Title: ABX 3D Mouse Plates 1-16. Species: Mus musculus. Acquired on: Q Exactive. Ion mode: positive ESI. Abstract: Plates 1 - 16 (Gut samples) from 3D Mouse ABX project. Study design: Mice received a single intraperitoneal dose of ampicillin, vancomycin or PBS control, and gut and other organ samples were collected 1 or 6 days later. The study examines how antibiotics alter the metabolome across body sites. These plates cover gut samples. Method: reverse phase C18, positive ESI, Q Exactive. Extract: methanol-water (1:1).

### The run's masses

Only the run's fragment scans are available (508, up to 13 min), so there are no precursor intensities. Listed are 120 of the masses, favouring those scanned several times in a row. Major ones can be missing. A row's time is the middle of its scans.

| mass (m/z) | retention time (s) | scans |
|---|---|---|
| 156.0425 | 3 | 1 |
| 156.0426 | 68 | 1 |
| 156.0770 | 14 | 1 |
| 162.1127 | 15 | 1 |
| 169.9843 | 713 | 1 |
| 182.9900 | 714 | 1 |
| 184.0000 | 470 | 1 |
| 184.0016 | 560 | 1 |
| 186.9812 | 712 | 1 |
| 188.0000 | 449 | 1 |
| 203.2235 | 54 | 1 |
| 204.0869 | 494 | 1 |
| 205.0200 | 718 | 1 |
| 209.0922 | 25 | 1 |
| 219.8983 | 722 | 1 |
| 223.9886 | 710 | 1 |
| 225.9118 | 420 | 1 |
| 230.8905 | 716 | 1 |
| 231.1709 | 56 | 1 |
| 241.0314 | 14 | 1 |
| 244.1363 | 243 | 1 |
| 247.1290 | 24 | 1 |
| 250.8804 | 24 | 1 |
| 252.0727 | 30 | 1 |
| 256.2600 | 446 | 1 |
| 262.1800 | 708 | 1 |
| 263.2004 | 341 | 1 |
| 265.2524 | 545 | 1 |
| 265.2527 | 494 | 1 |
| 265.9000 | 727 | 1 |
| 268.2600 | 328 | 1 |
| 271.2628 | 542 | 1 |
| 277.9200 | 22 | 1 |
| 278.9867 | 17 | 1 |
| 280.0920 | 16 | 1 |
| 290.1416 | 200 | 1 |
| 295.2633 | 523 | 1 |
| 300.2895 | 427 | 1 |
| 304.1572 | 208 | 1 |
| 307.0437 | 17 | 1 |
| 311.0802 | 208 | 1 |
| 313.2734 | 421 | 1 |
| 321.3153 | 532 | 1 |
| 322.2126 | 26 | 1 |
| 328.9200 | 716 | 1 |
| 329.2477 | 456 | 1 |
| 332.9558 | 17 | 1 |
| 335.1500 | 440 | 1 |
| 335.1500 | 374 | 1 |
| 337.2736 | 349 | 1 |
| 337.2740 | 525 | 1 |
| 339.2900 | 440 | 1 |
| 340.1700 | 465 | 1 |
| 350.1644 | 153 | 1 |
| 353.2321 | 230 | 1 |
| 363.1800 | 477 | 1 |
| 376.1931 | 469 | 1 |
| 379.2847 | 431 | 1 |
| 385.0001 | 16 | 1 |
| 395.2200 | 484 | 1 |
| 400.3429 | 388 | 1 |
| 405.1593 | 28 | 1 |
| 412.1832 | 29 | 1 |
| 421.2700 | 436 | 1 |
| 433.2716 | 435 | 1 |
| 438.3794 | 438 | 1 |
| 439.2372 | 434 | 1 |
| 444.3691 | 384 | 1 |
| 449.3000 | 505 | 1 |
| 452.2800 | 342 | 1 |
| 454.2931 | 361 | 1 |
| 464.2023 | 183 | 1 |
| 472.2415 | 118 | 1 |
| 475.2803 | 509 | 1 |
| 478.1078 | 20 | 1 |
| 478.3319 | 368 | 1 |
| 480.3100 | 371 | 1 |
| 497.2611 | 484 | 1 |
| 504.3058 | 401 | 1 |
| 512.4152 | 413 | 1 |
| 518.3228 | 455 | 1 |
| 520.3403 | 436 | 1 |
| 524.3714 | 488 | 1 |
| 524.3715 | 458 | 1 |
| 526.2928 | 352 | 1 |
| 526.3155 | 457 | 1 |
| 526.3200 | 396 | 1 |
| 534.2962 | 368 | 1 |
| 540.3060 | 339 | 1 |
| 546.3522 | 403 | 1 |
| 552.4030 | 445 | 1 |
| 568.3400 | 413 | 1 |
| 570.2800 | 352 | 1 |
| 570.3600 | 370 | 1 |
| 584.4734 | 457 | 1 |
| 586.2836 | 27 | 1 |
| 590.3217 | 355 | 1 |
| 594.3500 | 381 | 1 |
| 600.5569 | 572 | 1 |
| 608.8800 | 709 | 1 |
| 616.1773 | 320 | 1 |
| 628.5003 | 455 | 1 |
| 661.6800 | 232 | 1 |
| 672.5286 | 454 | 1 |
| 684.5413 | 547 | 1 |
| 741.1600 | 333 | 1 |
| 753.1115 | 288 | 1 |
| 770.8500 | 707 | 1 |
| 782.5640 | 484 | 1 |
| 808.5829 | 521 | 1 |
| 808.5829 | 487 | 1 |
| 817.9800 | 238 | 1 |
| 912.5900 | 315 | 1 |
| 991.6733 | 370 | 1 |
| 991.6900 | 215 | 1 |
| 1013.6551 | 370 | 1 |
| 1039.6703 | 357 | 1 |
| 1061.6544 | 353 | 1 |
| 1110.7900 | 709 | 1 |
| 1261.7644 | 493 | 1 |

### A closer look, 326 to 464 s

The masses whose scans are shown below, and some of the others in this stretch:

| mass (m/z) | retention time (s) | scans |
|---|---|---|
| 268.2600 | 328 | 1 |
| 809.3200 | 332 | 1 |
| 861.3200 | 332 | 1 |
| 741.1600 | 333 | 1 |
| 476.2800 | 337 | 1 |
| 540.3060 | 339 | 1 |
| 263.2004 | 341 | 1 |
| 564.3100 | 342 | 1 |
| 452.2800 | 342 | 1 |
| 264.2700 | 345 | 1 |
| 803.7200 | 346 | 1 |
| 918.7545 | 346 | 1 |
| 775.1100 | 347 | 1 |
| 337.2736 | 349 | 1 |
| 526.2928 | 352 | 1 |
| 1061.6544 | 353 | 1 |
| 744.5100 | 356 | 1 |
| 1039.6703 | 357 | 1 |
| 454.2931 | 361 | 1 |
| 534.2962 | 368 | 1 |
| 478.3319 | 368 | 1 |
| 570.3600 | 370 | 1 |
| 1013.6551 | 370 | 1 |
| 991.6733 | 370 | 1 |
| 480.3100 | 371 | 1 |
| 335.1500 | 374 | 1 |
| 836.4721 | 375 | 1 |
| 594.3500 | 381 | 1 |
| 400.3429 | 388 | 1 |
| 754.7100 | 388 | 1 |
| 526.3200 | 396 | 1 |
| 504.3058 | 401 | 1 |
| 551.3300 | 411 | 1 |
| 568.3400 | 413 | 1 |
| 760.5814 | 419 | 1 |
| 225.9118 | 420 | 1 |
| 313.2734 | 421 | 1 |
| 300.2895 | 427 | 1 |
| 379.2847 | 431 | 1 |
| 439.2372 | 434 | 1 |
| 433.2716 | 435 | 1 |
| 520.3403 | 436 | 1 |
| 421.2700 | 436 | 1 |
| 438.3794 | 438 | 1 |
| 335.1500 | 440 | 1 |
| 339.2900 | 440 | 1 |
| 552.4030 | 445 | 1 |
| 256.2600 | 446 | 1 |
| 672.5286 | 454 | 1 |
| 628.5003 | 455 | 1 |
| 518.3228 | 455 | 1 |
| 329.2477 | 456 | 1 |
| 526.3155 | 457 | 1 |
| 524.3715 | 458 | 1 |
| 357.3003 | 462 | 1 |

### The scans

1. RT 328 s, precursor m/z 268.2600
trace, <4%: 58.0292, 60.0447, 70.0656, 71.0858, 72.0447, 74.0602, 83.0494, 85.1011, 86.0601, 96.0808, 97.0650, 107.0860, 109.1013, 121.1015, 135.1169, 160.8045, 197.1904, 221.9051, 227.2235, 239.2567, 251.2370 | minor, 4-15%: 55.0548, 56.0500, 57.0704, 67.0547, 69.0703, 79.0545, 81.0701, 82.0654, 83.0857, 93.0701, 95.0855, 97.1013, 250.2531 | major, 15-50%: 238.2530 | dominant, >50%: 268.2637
Low-mass fragments fit 67.0547 C5H7+, 60.0447 C2H6NO+, 58.0292 C2H4NO+, 57.0704 C4H9+, 56.0500 C3H6N+, 55.0548 C4H7+.

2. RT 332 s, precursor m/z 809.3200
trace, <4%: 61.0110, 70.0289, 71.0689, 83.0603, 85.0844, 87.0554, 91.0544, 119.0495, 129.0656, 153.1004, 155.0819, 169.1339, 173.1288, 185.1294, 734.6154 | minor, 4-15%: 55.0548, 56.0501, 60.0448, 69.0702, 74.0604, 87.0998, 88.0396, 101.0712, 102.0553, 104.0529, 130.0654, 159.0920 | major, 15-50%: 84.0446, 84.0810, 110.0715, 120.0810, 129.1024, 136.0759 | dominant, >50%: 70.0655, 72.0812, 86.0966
Low-mass fragments fit 159.0920 C10H11N2+, 136.0759 C8H10NO+, 130.0654 C9H8N+, 129.1024 C6H13N2O+, 120.0810 C8H10N+, 110.0715 C5H8N3+, 102.0553 C4H8NO2+, 101.0712 C4H9N2O+, 88.0396 C3H6NO2+, 86.0966 C5H12N+, 84.0810 C5H10N+, 84.0446 C4H6NO+, 74.0604 C3H8NO+, 72.0812 C4H10N+, 70.0655 C4H8N+, 69.0702 C5H9+, 60.0448 C2H6NO+, 56.0501 C3H6N+, 55.0548 C4H7+.

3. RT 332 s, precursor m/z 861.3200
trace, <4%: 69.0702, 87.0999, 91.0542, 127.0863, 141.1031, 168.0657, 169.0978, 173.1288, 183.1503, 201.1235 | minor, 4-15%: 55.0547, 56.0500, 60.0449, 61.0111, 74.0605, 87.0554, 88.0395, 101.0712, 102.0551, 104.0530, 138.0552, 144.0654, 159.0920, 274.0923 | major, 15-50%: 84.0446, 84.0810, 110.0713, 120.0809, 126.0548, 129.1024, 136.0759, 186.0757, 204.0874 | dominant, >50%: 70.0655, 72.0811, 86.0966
Ion formula probably C33H54N3O23+. The selected precursor is its M+1 isotope peak.

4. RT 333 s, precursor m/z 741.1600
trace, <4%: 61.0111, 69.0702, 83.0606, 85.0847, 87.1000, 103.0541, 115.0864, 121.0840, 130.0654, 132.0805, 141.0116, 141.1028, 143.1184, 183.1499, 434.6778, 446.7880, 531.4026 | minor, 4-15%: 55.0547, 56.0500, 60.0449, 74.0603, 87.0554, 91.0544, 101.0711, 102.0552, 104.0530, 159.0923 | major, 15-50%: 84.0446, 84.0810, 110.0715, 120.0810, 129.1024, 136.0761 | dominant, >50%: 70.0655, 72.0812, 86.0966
Low-mass fragments fit 159.0923 C10H11N2+, 136.0761 C8H10NO+, 129.1024 C6H13N2O+, 120.0810 C8H10N+, 110.0715 C5H8N3+, 102.0552 C4H8NO2+, 101.0711 C4H9N2O+, 91.0544 C7H7+, 86.0966 C5H12N+, 84.0810 C5H10N+, 84.0446 C4H6NO+, 74.0603 C3H8NO+, 72.0812 C4H10N+, 70.0655 C4H8N+, 60.0449 C2H6NO+, 56.0500 C3H6N+, 55.0547 C4H7+.

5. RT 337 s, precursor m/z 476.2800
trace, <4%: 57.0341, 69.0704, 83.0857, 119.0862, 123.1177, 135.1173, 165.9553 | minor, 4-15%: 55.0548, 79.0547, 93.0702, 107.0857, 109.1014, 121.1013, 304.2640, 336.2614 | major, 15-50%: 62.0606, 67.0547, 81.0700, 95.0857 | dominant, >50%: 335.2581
A weak lead: LPE 18:3, C23H42NO7P, [M+H]+.
Peak assignments: 335.2581 = C21H35O3+; 304.2640 = C20H34NO+; 121.1013 = C9H13+; 109.1014 = C8H13+; 107.0857 = C8H11+; 95.0857 = C7H11+; 93.0702 = C7H9+; 81.0700 = C6H9+; 79.0547 = C6H7+; 67.0547 = C5H7+; 62.0606 = C2H8NO+; 55.0548 = C4H7+

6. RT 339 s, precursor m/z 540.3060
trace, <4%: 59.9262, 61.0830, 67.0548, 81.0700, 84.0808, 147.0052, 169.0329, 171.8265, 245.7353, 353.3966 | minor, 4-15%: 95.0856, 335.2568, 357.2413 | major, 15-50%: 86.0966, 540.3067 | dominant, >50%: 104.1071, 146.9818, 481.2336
A weak lead: LPC 18:3, C26H48NO7P, [M+Na]+.
Peak assignments: 540.3067 = precursor; 481.2336 = C23H39NaO7P+ (loss of C3H9N); 335.2568 = C19H36NaO3+; 146.9818 = C2H5NaO4P+; 104.1071 = C5H14NO+; 95.0856 = C7H11+; 86.0966 = C5H12N+

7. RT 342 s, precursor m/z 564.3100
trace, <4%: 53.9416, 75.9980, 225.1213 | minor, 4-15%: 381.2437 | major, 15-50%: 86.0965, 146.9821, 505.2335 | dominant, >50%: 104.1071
Low-mass fragments fit 104.1071 C5H14NO+, 86.0965 C5H12N+.

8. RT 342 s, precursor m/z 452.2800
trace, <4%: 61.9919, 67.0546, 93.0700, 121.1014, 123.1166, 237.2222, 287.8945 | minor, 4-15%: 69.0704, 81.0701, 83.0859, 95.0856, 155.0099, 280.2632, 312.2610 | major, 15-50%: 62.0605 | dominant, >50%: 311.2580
A weak lead: LPE 16:1, C21H42NO7P, [M+H]+.
Peak assignments: 311.2580 = C19H35O3+; 280.2632 = C18H34NO+; 155.0099 = C3H8O5P+; 95.0856 = C7H11+; 83.0859 = C6H11+; 81.0701 = C6H9+; 69.0704 = C5H9+; 62.0605 = C2H8NO+

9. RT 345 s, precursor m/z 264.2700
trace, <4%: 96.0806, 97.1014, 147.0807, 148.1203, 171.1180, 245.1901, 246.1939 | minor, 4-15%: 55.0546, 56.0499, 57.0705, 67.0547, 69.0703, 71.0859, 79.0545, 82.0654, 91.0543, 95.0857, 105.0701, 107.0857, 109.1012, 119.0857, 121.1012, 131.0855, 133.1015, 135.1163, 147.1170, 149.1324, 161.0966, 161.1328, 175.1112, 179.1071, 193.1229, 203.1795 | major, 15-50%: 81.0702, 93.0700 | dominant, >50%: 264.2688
Ion formula probably C18H34N+.
Peak assignments: 264.2688 = precursor; 149.1324 = C11H17+; 135.1163 = C10H15+; 133.1015 = C10H13+; 121.1012 = C9H13+; 119.0857 = C9H11+; 109.1012 = C8H13+; 107.0857 = C8H11+; 105.0701 = C8H9+; 97.1014 = C7H13+; 96.0806 = C6H10N+; 95.0857 = C7H11+; 93.0700 = C7H9+; 91.0543 = C7H7+; 82.0654 = C5H8N+; 81.0702 = C6H9+; 79.0545 = C6H7+; 71.0859 = C5H11+; 69.0703 = C5H9+; 67.0547 = C5H7+; 57.0705 = C4H9+; 56.0499 = C3H6N+; 55.0546 = C4H7+

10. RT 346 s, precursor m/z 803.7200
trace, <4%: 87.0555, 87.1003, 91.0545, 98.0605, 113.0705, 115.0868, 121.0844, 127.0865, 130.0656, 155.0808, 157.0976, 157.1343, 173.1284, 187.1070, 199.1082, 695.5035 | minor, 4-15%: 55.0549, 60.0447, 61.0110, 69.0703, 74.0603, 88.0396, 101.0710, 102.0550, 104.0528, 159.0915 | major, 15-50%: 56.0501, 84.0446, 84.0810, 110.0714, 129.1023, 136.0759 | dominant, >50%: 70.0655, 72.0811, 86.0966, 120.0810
Low-mass fragments fit 136.0759 C8H10NO+, 129.1023 C6H13N2O+, 120.0810 C8H10N+, 110.0714 C5H8N3+, 102.0550 C4H8NO2+, 101.0710 C4H9N2O+, 86.0966 C5H12N+, 84.0810 C5H10N+, 84.0446 C4H6NO+, 74.0603 C3H8NO+, 72.0811 C4H10N+, 70.0655 C4H8N+, 69.0703 C5H9+, 60.0447 C2H6NO+, 56.0501 C3H6N+, 55.0549 C4H7+.

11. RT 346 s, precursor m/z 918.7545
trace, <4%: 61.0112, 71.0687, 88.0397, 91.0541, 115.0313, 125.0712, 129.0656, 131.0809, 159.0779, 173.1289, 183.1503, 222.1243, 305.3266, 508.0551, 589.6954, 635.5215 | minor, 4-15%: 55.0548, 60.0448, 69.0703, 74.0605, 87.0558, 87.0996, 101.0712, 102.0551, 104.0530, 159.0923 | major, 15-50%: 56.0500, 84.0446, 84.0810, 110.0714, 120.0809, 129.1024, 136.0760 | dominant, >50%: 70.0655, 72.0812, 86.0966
Ion formula probably C59H100NO6+.
Peak assignments: 69.0703 = C5H9+; 55.0548 = C4H7+

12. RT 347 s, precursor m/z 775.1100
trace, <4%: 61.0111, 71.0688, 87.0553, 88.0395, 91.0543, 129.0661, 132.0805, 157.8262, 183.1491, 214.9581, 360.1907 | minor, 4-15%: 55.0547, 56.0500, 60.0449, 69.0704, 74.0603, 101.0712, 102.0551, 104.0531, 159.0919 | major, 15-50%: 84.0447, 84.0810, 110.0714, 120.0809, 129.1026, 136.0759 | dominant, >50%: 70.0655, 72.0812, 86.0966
Low-mass fragments fit 159.0919 C10H11N2+, 136.0759 C8H10NO+, 129.1026 C6H13N2O+, 120.0809 C8H10N+, 110.0714 C5H8N3+, 102.0551 C4H8NO2+, 101.0712 C4H9N2O+, 86.0966 C5H12N+, 84.0810 C5H10N+, 84.0447 C4H6NO+, 72.0812 C4H10N+, 70.0655 C4H8N+, 69.0704 C5H9+, 60.0449 C2H6NO+, 56.0500 C3H6N+, 55.0547 C4H7+.

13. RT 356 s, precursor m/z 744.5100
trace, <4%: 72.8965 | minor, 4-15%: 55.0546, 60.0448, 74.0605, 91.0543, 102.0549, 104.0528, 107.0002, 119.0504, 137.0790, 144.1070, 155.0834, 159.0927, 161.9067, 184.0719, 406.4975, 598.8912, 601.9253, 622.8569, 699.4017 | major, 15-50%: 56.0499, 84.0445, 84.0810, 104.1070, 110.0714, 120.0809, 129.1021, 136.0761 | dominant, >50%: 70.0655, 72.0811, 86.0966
Low-mass fragments fit 136.0761 C8H10NO+, 129.1021 C6H13N2O+, 120.0809 C8H10N+, 110.0714 C5H8N3+, 104.1070 C5H14NO+, 102.0549 C4H8NO2+, 91.0543 C7H7+, 86.0966 C5H12N+, 84.0810 C5H10N+, 84.0445 C4H6NO+, 74.0605 C3H8NO+, 72.0811 C4H10N+, 70.0655 C4H8N+, 60.0448 C2H6NO+, 56.0499 C3H6N+, 55.0546 C4H7+.

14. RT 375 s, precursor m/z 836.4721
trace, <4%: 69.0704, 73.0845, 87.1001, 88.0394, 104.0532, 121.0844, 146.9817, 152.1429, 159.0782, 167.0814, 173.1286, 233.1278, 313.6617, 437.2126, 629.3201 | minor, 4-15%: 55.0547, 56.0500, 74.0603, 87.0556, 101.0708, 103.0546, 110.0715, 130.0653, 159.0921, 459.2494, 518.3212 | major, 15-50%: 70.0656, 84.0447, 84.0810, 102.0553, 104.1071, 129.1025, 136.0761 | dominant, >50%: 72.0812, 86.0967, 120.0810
Low-mass fragments fit 159.0921 C10H11N2+, 136.0761 C8H10NO+, 129.1025 C6H13N2O+, 120.0810 C8H10N+, 110.0715 C5H8N3+, 104.1071 C5H14NO+, 102.0553 C4H8NO2+, 86.0967 C5H12N+, 84.0810 C5H10N+, 84.0447 C4H6NO+, 74.0603 C3H8NO+, 72.0812 C4H10N+, 70.0656 C4H8N+, 56.0500 C3H6N+, 55.0547 C4H7+.

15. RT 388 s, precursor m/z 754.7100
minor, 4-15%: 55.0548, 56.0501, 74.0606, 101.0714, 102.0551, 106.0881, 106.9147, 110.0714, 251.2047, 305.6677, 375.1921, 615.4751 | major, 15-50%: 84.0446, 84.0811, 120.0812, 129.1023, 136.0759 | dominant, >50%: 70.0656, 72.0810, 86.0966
Tentative formulas, best first: C50H92NO3+ 0.23. Low-mass fragments fit 136.0759 C8H10NO+, 129.1023 C6H13N2O+, 120.0812 C8H10N+, 110.0714 C5H8N3+, 102.0551 C4H8NO2+, 101.0714 C4H9N2O+, 86.0966 C5H12N+, 84.0811 C5H10N+, 84.0446 C4H6NO+, 74.0606 C3H8NO+, 72.0810 C4H10N+, 70.0656 C4H8N+, 56.0501 C3H6N+, 55.0548 C4H7+.

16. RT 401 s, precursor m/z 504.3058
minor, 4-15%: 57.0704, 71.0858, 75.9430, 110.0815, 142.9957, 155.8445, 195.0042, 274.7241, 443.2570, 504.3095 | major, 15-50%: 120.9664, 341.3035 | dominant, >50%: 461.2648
Ion formula probably C23H48NNaO7P+. Another ion of the same compound would help confirm this.
Peak assignments: 504.3095 = precursor; 461.2648 = C21H43NaO7P+ (loss of C2H5N); 71.0858 = C5H11+; 57.0704 = C4H9+

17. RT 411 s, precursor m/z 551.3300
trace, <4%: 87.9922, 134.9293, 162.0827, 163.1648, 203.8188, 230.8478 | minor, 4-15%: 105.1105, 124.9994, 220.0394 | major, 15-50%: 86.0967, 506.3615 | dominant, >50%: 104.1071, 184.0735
Tentative formulas, best first: C27H48N2NaO8+ 0.35. Low-mass fragments fit 104.1071 C5H14NO+, 86.0967 C5H12N+.

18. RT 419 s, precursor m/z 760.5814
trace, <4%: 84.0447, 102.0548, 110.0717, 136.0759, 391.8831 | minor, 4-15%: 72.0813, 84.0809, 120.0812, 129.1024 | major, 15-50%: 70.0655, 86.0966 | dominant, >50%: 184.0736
Ion formula C42H83NO8P+; adduct and structure open. Likely class: Glycerophospholipids.
Peak assignments: 184.0736 = C5H15NO4P+; 120.0812 = C8H10N+; 86.0966 = C5H12N+; 84.0809 = C5H10N+; 72.0813 = C4H10N+; 70.0655 = C4H8N+

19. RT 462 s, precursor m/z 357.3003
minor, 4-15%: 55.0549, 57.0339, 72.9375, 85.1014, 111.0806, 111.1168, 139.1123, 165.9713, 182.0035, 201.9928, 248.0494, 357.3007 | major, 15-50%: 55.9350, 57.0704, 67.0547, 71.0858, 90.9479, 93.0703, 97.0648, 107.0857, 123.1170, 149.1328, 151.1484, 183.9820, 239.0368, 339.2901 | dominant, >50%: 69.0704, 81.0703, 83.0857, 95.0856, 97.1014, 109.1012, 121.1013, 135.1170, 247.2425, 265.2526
Lipid MG 18:1 (C21H40O4, [M+H]+); chains and positions are not fixed.
Peak assignments: 357.3007 = precursor; 339.2901 = C21H39O3+ (loss of H2O); 265.2526 = C18H33O+ (loss of C3H8O3); 247.2425 = C18H31+; 151.1484 = C11H19+; 149.1328 = C11H17+; 139.1123 = C9H15O+; 135.1170 = C10H15+; 123.1170 = C9H15+; 121.1013 = C9H13+; 111.1168 = C8H15+; 111.0806 = C7H11O+; 109.1012 = C8H13+; 107.0857 = C8H11+; 97.1014 = C7H13+; 97.0648 = C6H9O+; 95.0856 = C7H11+; 93.0703 = C7H9+; 85.1014 = C6H13+; 83.0857 = C6H11+; 81.0703 = C6H9+; 71.0858 = C5H11+; 69.0704 = C5H9+; 67.0547 = C5H7+; 57.0704 = C4H9+; 57.0339 = C3H5O+; 55.0549 = C4H7+

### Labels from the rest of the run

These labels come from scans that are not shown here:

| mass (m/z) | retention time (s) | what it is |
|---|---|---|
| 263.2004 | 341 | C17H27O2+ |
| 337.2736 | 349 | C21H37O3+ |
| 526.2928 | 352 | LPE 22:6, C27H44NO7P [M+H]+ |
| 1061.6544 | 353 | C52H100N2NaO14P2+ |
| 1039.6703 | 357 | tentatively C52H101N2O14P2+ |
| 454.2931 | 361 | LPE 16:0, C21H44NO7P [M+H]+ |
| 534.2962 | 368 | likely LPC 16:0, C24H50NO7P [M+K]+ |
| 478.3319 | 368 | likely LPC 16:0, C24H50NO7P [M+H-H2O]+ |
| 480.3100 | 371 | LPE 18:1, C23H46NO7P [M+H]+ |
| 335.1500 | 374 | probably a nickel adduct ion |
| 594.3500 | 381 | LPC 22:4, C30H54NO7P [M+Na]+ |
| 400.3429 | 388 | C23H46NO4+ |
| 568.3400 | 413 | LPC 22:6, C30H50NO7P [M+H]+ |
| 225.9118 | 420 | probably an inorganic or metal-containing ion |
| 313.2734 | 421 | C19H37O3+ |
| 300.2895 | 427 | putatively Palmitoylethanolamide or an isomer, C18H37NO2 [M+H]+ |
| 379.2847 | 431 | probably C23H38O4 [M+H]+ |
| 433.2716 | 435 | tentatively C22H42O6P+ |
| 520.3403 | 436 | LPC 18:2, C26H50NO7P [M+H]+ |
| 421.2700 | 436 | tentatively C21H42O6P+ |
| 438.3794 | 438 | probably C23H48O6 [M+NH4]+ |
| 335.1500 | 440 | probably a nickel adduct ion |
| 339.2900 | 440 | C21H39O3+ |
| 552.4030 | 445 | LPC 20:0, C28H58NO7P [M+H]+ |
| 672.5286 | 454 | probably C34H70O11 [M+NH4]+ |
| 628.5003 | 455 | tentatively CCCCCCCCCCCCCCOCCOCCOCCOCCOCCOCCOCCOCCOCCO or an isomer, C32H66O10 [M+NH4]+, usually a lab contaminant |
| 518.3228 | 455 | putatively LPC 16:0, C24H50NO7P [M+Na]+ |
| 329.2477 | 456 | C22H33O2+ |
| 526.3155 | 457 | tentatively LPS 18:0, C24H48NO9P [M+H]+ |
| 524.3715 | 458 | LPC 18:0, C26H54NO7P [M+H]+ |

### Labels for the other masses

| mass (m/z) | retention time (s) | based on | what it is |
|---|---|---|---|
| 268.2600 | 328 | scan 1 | unassigned |
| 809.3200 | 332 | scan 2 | unassigned |
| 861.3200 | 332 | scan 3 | perhaps an isotope peak of C33H54N3O23+ |
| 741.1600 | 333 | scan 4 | unassigned |
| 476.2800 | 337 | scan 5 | tentatively LPE 18:3, C23H42NO7P [M+H]+ |
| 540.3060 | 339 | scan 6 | tentatively LPC 18:3, C26H48NO7P [M+Na]+ |
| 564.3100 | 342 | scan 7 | unassigned |
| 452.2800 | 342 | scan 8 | tentatively LPE 16:1, C21H42NO7P [M+H]+ |
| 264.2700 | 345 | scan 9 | tentatively C18H34N+ |
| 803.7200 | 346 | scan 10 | unassigned |
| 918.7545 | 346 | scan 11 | tentatively C59H100NO6+ |
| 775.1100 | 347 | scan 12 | unassigned |
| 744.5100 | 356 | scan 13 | unassigned |
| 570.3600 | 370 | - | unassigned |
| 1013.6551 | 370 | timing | probably [2M+Na]+ of the molecule that gives 534.2962 (likely LPC 16:0) |
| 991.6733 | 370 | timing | probably [2M+H]+ of the molecule that gives 534.2962 (likely LPC 16:0) |
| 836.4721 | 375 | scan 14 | unassigned |
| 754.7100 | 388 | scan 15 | unassigned |
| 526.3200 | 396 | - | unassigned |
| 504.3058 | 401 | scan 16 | tentatively C23H48NNaO7P+ |
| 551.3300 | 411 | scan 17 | unassigned |
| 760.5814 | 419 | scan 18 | C42H83NO8P+ |
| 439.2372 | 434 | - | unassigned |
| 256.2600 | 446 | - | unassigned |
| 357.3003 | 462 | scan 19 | MG 18:1, C21H40O4 [M+H]+ |

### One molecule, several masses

- At 368 s, 3 masses probably come from one molecule, likely LPC 16:0 (C24H50NO7P): 534.2962 [M+K]+, 991.6733 [2M+H]+ and 1013.6551 [2M+Na]+.